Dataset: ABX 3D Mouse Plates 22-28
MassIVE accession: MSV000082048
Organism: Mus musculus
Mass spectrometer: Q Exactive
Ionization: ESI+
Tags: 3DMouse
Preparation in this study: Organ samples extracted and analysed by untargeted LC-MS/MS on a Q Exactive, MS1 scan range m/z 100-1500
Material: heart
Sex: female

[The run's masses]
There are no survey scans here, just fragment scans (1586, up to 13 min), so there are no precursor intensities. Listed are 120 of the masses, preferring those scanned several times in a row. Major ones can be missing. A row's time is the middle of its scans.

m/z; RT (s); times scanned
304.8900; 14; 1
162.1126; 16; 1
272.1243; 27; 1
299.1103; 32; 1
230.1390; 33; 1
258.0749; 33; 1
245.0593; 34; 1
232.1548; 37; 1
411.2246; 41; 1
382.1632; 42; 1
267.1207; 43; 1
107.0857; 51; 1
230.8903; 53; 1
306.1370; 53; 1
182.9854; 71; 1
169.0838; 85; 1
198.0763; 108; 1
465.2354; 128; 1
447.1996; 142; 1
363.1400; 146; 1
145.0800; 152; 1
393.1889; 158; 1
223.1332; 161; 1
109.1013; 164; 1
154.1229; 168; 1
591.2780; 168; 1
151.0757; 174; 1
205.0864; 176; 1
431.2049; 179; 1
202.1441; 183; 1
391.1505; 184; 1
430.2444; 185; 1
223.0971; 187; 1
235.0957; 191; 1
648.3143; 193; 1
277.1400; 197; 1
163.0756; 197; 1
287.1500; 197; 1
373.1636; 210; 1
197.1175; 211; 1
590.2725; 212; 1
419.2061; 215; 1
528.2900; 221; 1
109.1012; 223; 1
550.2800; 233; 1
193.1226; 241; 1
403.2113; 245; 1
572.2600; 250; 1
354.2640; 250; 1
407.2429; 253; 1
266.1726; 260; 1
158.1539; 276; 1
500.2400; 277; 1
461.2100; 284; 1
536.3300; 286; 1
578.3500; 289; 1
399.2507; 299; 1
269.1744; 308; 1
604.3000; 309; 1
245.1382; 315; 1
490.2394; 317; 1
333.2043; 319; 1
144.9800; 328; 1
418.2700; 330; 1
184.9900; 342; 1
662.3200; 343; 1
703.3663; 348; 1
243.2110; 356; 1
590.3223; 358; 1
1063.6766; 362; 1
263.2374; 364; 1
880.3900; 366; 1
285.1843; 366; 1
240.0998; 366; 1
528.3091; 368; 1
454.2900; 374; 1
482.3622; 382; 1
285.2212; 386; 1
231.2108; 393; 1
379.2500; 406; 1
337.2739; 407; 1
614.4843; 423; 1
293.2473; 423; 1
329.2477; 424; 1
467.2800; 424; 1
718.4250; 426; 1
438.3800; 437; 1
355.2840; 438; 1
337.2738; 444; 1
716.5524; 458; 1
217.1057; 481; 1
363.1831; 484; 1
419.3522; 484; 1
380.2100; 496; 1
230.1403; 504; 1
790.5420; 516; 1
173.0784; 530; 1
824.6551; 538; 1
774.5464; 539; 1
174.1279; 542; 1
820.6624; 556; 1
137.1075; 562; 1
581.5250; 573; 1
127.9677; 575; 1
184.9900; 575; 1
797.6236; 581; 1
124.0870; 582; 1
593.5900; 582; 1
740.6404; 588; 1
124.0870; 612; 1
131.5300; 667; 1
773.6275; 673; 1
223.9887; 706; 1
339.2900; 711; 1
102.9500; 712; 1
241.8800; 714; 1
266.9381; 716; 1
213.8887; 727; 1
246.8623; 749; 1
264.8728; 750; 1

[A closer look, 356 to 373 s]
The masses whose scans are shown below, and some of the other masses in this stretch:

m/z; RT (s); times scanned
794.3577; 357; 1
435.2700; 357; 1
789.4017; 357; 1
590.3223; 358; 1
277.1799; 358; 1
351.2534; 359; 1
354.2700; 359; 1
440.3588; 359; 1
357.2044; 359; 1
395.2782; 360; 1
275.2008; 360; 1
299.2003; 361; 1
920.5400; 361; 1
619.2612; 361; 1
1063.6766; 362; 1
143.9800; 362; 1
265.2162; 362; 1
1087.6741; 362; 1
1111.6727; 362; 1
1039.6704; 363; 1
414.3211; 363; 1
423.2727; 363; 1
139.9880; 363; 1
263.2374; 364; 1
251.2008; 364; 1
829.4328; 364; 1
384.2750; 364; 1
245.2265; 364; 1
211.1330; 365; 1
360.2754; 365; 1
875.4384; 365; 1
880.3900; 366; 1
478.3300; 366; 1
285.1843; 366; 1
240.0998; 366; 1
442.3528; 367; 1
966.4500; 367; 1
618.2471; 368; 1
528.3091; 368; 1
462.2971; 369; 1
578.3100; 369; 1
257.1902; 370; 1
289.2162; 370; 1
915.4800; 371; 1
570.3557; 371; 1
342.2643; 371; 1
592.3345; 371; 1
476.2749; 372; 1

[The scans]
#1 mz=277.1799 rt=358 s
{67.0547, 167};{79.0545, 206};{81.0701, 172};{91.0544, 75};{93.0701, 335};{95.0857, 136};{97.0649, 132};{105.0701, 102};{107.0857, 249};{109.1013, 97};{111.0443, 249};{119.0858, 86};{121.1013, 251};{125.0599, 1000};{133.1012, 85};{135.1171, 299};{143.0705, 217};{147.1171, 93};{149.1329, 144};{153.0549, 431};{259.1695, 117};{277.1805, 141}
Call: The ion is C17H25O3+.
Peaks:
277.1805 C17H25O3+ precursor
259.1695 C17H23O2+ loss of H2O
153.0549 C8H9O3+ loss of C9H16
149.1329 C11H17+ loss of C6H8O3
147.1171 C11H15+ loss of C6H10O3
143.0705 C7H11O3+ loss of C10H14
135.1171 C10H15+ loss of C7H10O3
133.1012 C10H13+ loss of C7H12O3
125.0599 C7H9O2+ loss of C10H16O
121.1013 C9H13+ loss of C8H12O3
119.0858 C9H11+ loss of C8H14O3
111.0443 C6H7O2+ loss of C11H18O
109.1013 C8H13+ loss of C9H12O3
107.0857 C8H11+ loss of C9H14O3
105.0701 C8H9+ loss of C9H16O3
97.0649 C6H9O+ loss of C11H16O2
95.0857 C7H11+ loss of C10H14O3
93.0701 C7H9+ loss of C10H16O3
91.0544 C7H7+ loss of C10H18O3
81.0701 C6H9+ loss of C11H16O3
79.0545 C6H7+ loss of C11H18O3
67.0547 C5H7+

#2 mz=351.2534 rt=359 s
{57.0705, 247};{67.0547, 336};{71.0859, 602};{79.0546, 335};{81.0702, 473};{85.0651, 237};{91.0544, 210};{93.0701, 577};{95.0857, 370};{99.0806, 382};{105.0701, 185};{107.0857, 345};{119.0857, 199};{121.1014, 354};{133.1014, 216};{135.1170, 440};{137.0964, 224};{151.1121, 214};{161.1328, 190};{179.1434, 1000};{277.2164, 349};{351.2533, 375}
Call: The ion is C21H35O4+.
Peaks:
351.2533 C21H35O4+ precursor
277.2164 C18H29O2+ loss of C3H6O2
179.1434 C12H19O+ loss of C9H16O3
161.1328 C12H17+ loss of C9H18O4
151.1121 C10H15O+
137.0964 C9H13O+
135.1170 C10H15+
133.1014 C10H13+
121.1014 C9H13+
119.0857 C9H11+
107.0857 C8H11+
105.0701 C8H9+
99.0806 C6H11O+
95.0857 C7H11+
93.0701 C7H9+
91.0544 C7H7+
85.0651 C5H9O+
81.0702 C6H9+
79.0546 C6H7+
71.0859 C5H11+
67.0547 C5H7+
57.0705 C4H9+

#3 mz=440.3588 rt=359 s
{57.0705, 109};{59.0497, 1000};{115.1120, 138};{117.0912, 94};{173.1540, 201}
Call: Ion C22H50NO7+, likely [M+NH4]+ of C22H46O7; structure open. Class: Organooxygen compounds.
Ranked candidates for C22H46O7 [M+NH4]+:
0.29 CCCCOCC(C)OCC(C)OCC(C)OCC(C)OCC(C)OCC(C)O
0.18 CCCCOC(C)COC(C)COC(C)COC(C)COC(C)COC(C)CO
0.04 CC(C)COC(C)COC(C)COC(C)COC(C)COC(C)COC(C)CO
0.49 not listed
Peaks:
173.1540 C10H21O2+
117.0912 C6H13O2+
115.1120 C7H15O+
59.0497 C3H7O+
57.0705 C4H9+

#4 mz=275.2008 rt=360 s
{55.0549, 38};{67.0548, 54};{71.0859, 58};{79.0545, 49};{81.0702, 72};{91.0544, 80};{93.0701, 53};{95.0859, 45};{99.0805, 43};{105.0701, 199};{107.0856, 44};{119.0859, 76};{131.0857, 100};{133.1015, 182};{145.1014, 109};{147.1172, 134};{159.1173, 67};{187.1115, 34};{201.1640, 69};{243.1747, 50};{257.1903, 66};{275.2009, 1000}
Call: The ion is C18H27O2+.
Peaks:
275.2009 C18H27O2+ precursor
257.1903 C18H25O+ loss of H2O
243.1747 C17H23O+ loss of CH4O
201.1640 C15H21+ loss of C3H6O2
187.1115 C13H15O+ loss of C5H12O
159.1173 C12H15+ loss of C6H12O2
147.1172 C11H15+ loss of C7H12O2
145.1014 C11H13+ loss of C7H14O2
133.1015 C10H13+ loss of C8H14O2
131.0857 C10H11+ loss of C8H16O2
119.0859 C9H11+ loss of C9H16O2
107.0856 C8H11+ loss of C10H16O2
105.0701 C8H9+ loss of C10H18O2
99.0805 C6H11O+ loss of C12H16O
95.0859 C7H11+ loss of C11H16O2
93.0701 C7H9+ loss of C11H18O2
91.0544 C7H7+ loss of C11H20O2
81.0702 C6H9+ loss of C12H18O2
79.0545 C6H7+ loss of C12H20O2
71.0859 C5H11+
67.0548 C5H7+
55.0549 C4H7+

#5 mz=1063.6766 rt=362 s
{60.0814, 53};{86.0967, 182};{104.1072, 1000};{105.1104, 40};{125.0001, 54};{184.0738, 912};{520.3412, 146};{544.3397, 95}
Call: Low-mass fragments fit 104.1072 C5H14NO+, 86.0967 C5H12N+, 60.0814 C3H10N+. Possible markers: 104.1072 (choline). No confident formula. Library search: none.

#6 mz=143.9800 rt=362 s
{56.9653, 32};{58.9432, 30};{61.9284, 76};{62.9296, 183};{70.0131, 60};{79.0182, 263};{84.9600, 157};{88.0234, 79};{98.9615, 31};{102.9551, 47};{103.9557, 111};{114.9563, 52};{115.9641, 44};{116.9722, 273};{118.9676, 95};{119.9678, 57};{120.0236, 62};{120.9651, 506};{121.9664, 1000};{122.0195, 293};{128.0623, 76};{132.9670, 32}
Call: Reads as inorganic or metal-containing ion.

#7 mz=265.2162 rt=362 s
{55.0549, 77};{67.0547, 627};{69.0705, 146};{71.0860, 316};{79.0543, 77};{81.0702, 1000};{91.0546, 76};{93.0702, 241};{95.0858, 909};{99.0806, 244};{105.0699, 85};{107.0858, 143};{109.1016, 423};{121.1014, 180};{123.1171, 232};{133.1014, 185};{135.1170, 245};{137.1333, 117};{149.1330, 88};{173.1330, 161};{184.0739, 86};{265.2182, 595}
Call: The ion is C17H29O2+.
Peaks:
265.2182 C17H29O2+ precursor
149.1330 C11H17+ loss of C6H12O2
137.1333 C10H17+ loss of C7H12O2
135.1170 C10H15+ loss of C7H14O2
133.1014 C10H13+ loss of C7H16O2
123.1171 C9H15+ loss of C8H14O2
121.1014 C9H13+ loss of C8H16O2
109.1016 C8H13+ loss of C9H16O2
107.0858 C8H11+ loss of C9H18O2
105.0699 C8H9+ loss of C9H20O2
99.0806 C6H11O+ loss of C11H18O
95.0858 C7H11+ loss of C10H18O2
93.0702 C7H9+ loss of C10H20O2
91.0546 C7H7+ loss of C10H22O2
81.0702 C6H9+ loss of C11H20O2
79.0543 C6H7+ loss of C11H22O2
71.0860 C5H11+ loss of C12H18O2
69.0705 C5H9+ loss of C12H20O2
67.0547 C5H7+ loss of C12H22O2
55.0549 C4H7+

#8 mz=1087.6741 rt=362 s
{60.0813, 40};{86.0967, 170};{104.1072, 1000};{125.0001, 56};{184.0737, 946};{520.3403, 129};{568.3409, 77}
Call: Tentative composition C56H101N2O14P2+.
Peaks:
184.0737 C5H15NO4P+
125.0001 C2H6O4P+
104.1072 C5H14NO+
86.0967 C5H12N+
60.0813 C3H10N+

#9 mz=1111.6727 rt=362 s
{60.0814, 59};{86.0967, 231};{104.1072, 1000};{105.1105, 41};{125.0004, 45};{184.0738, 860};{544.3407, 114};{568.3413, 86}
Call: Low-mass fragments fit 104.1072 C5H14NO+, 86.0967 C5H12N+, 60.0814 C3H10N+. Possible markers: 104.1072 (choline). No confident formula. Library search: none.

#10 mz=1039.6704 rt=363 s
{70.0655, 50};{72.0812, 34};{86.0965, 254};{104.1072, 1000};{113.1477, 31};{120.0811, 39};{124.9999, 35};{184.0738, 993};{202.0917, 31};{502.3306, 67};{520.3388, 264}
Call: Tentative composition C52H101N2O14P2+.
Peaks:
184.0738 C5H15NO4P+
104.1072 C5H14NO+
86.0965 C5H12N+
70.0655 C4H8N+

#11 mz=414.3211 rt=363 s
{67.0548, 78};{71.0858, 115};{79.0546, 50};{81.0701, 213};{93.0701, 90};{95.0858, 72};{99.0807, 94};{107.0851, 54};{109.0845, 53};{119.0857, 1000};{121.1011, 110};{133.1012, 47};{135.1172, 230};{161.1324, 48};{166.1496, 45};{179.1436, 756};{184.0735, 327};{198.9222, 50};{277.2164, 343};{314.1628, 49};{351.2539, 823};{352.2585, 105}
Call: Candidate ion formulas, none certain: C23H44NO5+, score 0.72. If right, neutral C23H43NO5, [M+H]+. Assuming C23H44NO5+: assigned product ions: 351.2539 C21H35O4+, 179.1436 C12H19O+, 161.1324 C12H17+, 135.1172 C10H15+, 133.1012 C10H13+, 121.1011 C9H13+, 119.0857 C9H11+, 107.0851 C8H11+, 99.0807 C6H11O+, 95.0858 C7H11+, 93.0701 C7H9+, 81.0701 C6H9+, 79.0546 C6H7+, 71.0858 C5H11+, 67.0548 C5H7+. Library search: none.

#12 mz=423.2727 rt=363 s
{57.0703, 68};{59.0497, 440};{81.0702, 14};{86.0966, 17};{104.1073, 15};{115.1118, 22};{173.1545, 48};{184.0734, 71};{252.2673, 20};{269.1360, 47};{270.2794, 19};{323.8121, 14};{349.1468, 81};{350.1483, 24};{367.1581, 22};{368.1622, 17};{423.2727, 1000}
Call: Low-mass fragments fit 173.1545 C10H21O2+, 115.1118 C7H15O+, 59.0497 C3H7O+, 57.0703 C4H9+. No confident formula. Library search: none.

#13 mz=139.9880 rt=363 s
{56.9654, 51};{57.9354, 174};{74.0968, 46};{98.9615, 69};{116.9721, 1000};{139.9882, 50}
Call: Reads as inorganic or metal-containing ion. This scan alone may not settle the call.

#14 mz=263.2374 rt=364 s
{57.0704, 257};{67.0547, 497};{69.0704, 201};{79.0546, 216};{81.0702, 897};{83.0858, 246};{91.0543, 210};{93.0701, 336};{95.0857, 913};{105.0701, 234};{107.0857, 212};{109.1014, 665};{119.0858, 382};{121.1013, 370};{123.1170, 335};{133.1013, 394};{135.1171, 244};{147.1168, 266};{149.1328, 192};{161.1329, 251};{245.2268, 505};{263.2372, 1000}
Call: The ion is C18H31O+.
Peaks:
263.2372 C18H31O+ precursor
245.2268 C18H29+ loss of H2O
161.1329 C12H17+ loss of C6H14O
149.1328 C11H17+ loss of C7H14O
147.1168 C11H15+ loss of C7H16O
135.1171 C10H15+ loss of C8H16O
133.1013 C10H13+ loss of C8H18O
123.1170 C9H15+ loss of C9H16O
121.1013 C9H13+ loss of C9H18O
119.0858 C9H11+ loss of C9H20O
109.1014 C8H13+ loss of C10H18O
107.0857 C8H11+ loss of C10H20O
105.0701 C8H9+ loss of C10H22O
95.0857 C7H11+ loss of C11H20O
93.0701 C7H9+ loss of C11H22O
91.0543 C7H7+ loss of C11H24O
83.0858 C6H11+ loss of C12H20O
81.0702 C6H9+ loss of C12H22O
79.0546 C6H7+ loss of C12H24O
69.0704 C5H9+ loss of C13H22O
67.0547 C5H7+ loss of C13H24O
57.0704 C4H9+

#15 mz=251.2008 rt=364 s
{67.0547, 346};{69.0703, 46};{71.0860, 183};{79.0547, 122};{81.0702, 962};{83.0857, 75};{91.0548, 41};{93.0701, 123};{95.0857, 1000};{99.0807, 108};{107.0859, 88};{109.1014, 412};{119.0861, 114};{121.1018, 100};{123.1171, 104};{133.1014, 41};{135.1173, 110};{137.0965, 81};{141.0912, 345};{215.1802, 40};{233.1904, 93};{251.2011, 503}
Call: The ion is C16H27O2+.
Peaks:
251.2011 C16H27O2+ precursor
233.1904 C16H25O+ loss of H2O
141.0912 C8H13O2+ loss of C8H14
137.0965 C9H13O+ loss of C7H14O
135.1173 C10H15+ loss of C6H12O2
133.1014 C10H13+ loss of C6H14O2
123.1171 C9H15+ loss of C7H12O2
121.1018 C9H13+ loss of C7H14O2
119.0861 C9H11+ loss of C7H16O2
109.1014 C8H13+ loss of C8H14O2
107.0859 C8H11+ loss of C8H16O2
99.0807 C6H11O+ loss of C10H16O
95.0857 C7H11+ loss of C9H16O2
93.0701 C7H9+ loss of C9H18O2
91.0548 C7H7+ loss of C9H20O2
83.0857 C6H11+ loss of C10H16O2
81.0702 C6H9+ loss of C10H18O2
79.0547 C6H7+ loss of C10H20O2
71.0860 C5H11+ loss of C11H16O2
69.0703 C5H9+ loss of C11H18O2
67.0547 C5H7+ loss of C11H20O2

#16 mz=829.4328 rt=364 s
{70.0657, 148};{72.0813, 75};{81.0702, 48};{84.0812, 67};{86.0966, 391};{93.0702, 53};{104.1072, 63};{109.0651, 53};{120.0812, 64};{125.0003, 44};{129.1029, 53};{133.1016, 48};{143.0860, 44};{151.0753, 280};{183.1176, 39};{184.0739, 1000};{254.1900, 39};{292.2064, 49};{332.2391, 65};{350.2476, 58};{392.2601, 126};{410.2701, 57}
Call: Low-mass fragments fit 129.1029 C6H13N2O+, 120.0812 C8H10N+, 109.0651 C7H9O+, 104.1072 C5H14NO+, 93.0702 C7H9+, 86.0966 C5H12N+, 84.0812 C5H10N+, 72.0813 C4H10N+, 70.0657 C4H8N+. No confident formula. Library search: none.

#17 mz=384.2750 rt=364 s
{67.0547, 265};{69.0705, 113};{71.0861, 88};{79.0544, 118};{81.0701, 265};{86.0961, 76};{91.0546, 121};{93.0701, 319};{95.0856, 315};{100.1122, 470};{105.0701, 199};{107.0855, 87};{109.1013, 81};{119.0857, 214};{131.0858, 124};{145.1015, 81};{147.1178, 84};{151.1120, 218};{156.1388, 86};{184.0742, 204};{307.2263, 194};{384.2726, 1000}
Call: Candidate ion formulas, none certain: C21H38NO5+, score 0.83. Assuming C21H38NO5+: fragments: 307.2263 C19H31O3+, 156.1388 C9H18NO+, 151.1120 C10H15O+, 147.1178 C11H15+, 145.1015 C11H13+, 131.0858 C10H11+, 119.0857 C9H11+, 109.1013 C8H13+, 107.0855 C8H11+, 105.0701 C8H9+, 100.1122 C6H14N+, 95.0856 C7H11+, 93.0701 C7H9+, 91.0546 C7H7+, 86.0961 C5H12N+, 81.0701 C6H9+, 79.0544 C6H7+, 71.0861 C5H11+, 69.0705 C5H9+, 67.0547 C5H7+. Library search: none.

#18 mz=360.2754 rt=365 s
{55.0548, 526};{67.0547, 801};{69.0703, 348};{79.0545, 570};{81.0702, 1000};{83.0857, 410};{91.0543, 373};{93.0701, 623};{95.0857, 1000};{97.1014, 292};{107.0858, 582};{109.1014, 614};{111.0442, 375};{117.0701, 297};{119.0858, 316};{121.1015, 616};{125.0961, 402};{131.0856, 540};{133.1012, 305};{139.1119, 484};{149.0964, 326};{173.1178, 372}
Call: Ion C19H38NO5+, likely [M+NH4]+ of C19H34O5; structure open.
Peaks:
173.1178 C9H17O3+ loss of C10H21NO2
149.0964 C10H13O+
139.1119 C9H15O+
133.1012 C10H13+
131.0856 C10H11+
125.0961 C8H13O+
121.1015 C9H13+
119.0858 C9H11+
117.0701 C9H9+
111.0442 C6H7O2+
109.1014 C8H13+
107.0858 C8H11+
97.1014 C7H13+
95.0857 C7H11+
93.0701 C7H9+
91.0543 C7H7+
83.0857 C6H11+
81.0702 C6H9+
79.0545 C6H7+
69.0703 C5H9+
67.0547 C5H7+
55.0548 C4H7+

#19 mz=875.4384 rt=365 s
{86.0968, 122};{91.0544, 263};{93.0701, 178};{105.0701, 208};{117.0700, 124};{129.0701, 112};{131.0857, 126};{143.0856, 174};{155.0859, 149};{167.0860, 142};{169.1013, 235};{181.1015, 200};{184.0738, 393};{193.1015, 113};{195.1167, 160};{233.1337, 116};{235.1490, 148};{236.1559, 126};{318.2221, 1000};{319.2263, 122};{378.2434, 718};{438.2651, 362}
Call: Low-mass fragments fit 169.1013 C13H13+, 155.0859 C12H11+, 143.0856 C11H11+, 131.0857 C10H11+, 129.0701 C10H9+, 117.0700 C9H9+, 105.0701 C8H9+, 93.0701 C7H9+, 91.0544 C7H7+, 86.0968 C5H12N+. Possible markers: 91.0544 (benzyl or tropylium). No confident formula. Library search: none.

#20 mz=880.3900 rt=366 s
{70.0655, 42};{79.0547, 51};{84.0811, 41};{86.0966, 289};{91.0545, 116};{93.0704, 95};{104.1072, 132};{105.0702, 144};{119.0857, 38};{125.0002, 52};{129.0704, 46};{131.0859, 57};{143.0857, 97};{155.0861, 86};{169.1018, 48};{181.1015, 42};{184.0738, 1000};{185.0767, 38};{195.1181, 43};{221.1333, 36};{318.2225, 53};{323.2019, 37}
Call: Low-mass fragments fit 155.0861 C12H11+, 143.0857 C11H11+, 131.0859 C10H11+, 105.0702 C8H9+, 104.1072 C5H14NO+, 93.0704 C7H9+, 91.0545 C7H7+, 86.0966 C5H12N+, 79.0547 C6H7+. No confident formula. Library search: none.

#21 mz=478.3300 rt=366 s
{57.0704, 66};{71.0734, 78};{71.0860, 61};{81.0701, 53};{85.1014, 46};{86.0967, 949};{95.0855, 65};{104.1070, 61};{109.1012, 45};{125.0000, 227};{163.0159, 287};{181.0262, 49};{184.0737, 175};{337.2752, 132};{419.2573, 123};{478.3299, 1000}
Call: Likely the lipid LPC 16:0 (C24H50NO7P, [M+H-H2O]+).
Peaks:
478.3299 C24H49NO6P+ precursor
419.2573 C21H40O6P+ loss of C3H9N
337.2752 C21H37O3+
184.0737 C5H15NO4P+
181.0262 C5H10O5P+
163.0159 C5H8O4P+
125.0000 C2H6O4P+
109.1012 C8H13+
104.1070 C5H14NO+
95.0855 C7H11+
86.0967 C5H12N+
85.1014 C6H13+
81.0701 C6H9+
71.0860 C5H11+
57.0704 C4H9+

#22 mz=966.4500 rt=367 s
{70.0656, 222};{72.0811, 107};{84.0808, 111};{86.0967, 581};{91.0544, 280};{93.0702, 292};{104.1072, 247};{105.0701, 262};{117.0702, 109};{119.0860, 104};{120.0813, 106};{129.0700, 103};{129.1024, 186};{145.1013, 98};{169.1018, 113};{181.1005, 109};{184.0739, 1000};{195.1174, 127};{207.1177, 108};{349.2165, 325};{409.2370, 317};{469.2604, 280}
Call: Low-mass fragments fit 169.1018 C13H13+, 145.1013 C11H13+, 129.1024 C6H13N2O+, 129.0700 C10H9+, 120.0813 C8H10N+, 119.0860 C9H11+, 117.0702 C9H9+, 105.0701 C8H9+, 104.1072 C5H14NO+, 93.0702 C7H9+, 91.0544 C7H7+, 86.0967 C5H12N+, 84.0808 C5H10N+, 72.0811 C4H10N+, 70.0656 C4H8N+. Possible markers: 104.1072 (choline), 91.0544 (benzyl or tropylium), 70.0656 (proline immonium). No confident formula. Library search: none.

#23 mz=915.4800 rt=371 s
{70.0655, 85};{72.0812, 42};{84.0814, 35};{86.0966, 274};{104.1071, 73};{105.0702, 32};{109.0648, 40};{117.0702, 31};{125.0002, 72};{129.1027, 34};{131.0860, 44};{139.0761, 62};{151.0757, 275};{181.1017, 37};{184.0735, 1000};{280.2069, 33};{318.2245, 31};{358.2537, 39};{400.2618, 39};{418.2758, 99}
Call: Low-mass fragments fit 139.0761 C8H11O2+, 104.1071 C5H14NO+, 86.0966 C5H12N+, 70.0655 C4H8N+. No confident formula. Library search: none.

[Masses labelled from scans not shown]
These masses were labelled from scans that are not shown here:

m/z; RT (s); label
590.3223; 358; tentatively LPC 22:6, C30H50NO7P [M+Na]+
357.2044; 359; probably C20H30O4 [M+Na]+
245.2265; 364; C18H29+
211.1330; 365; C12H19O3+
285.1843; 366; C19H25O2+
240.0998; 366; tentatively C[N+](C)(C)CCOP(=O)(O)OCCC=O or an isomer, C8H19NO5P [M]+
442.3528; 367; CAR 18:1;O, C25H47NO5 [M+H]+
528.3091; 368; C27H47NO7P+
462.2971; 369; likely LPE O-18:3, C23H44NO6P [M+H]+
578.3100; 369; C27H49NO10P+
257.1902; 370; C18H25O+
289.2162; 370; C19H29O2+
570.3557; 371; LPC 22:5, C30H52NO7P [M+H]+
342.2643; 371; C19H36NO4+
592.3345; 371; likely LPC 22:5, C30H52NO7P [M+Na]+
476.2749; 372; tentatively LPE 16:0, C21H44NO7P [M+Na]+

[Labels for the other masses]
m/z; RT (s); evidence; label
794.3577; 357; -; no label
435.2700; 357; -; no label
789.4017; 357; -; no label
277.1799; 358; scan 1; C17H25O3+
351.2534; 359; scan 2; C21H35O4+
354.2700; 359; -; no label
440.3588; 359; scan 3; probably C22H46O7 [M+NH4]+
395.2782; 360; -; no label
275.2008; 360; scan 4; C18H27O2+
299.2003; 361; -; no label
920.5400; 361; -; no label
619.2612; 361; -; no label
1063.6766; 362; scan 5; no label
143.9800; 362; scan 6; probably an inorganic or metal-containing ion
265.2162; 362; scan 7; C17H29O2+
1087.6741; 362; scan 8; tentatively C56H101N2O14P2+
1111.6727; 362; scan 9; no label
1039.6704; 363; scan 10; tentatively C52H101N2O14P2+
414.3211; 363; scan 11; no label
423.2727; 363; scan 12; no label
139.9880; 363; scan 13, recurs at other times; probably an inorganic or metal-containing ion (perhaps background, or a peak's tail)
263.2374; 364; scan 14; C18H31O+
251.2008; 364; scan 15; C16H27O2+
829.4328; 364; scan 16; no label
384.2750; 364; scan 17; no label
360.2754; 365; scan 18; probably C19H34O5 [M+NH4]+
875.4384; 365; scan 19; no label
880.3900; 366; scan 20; no label
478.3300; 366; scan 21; likely LPC 16:0, C24H50NO7P [M+H-H2O]+
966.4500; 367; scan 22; no label
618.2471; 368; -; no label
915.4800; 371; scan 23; no label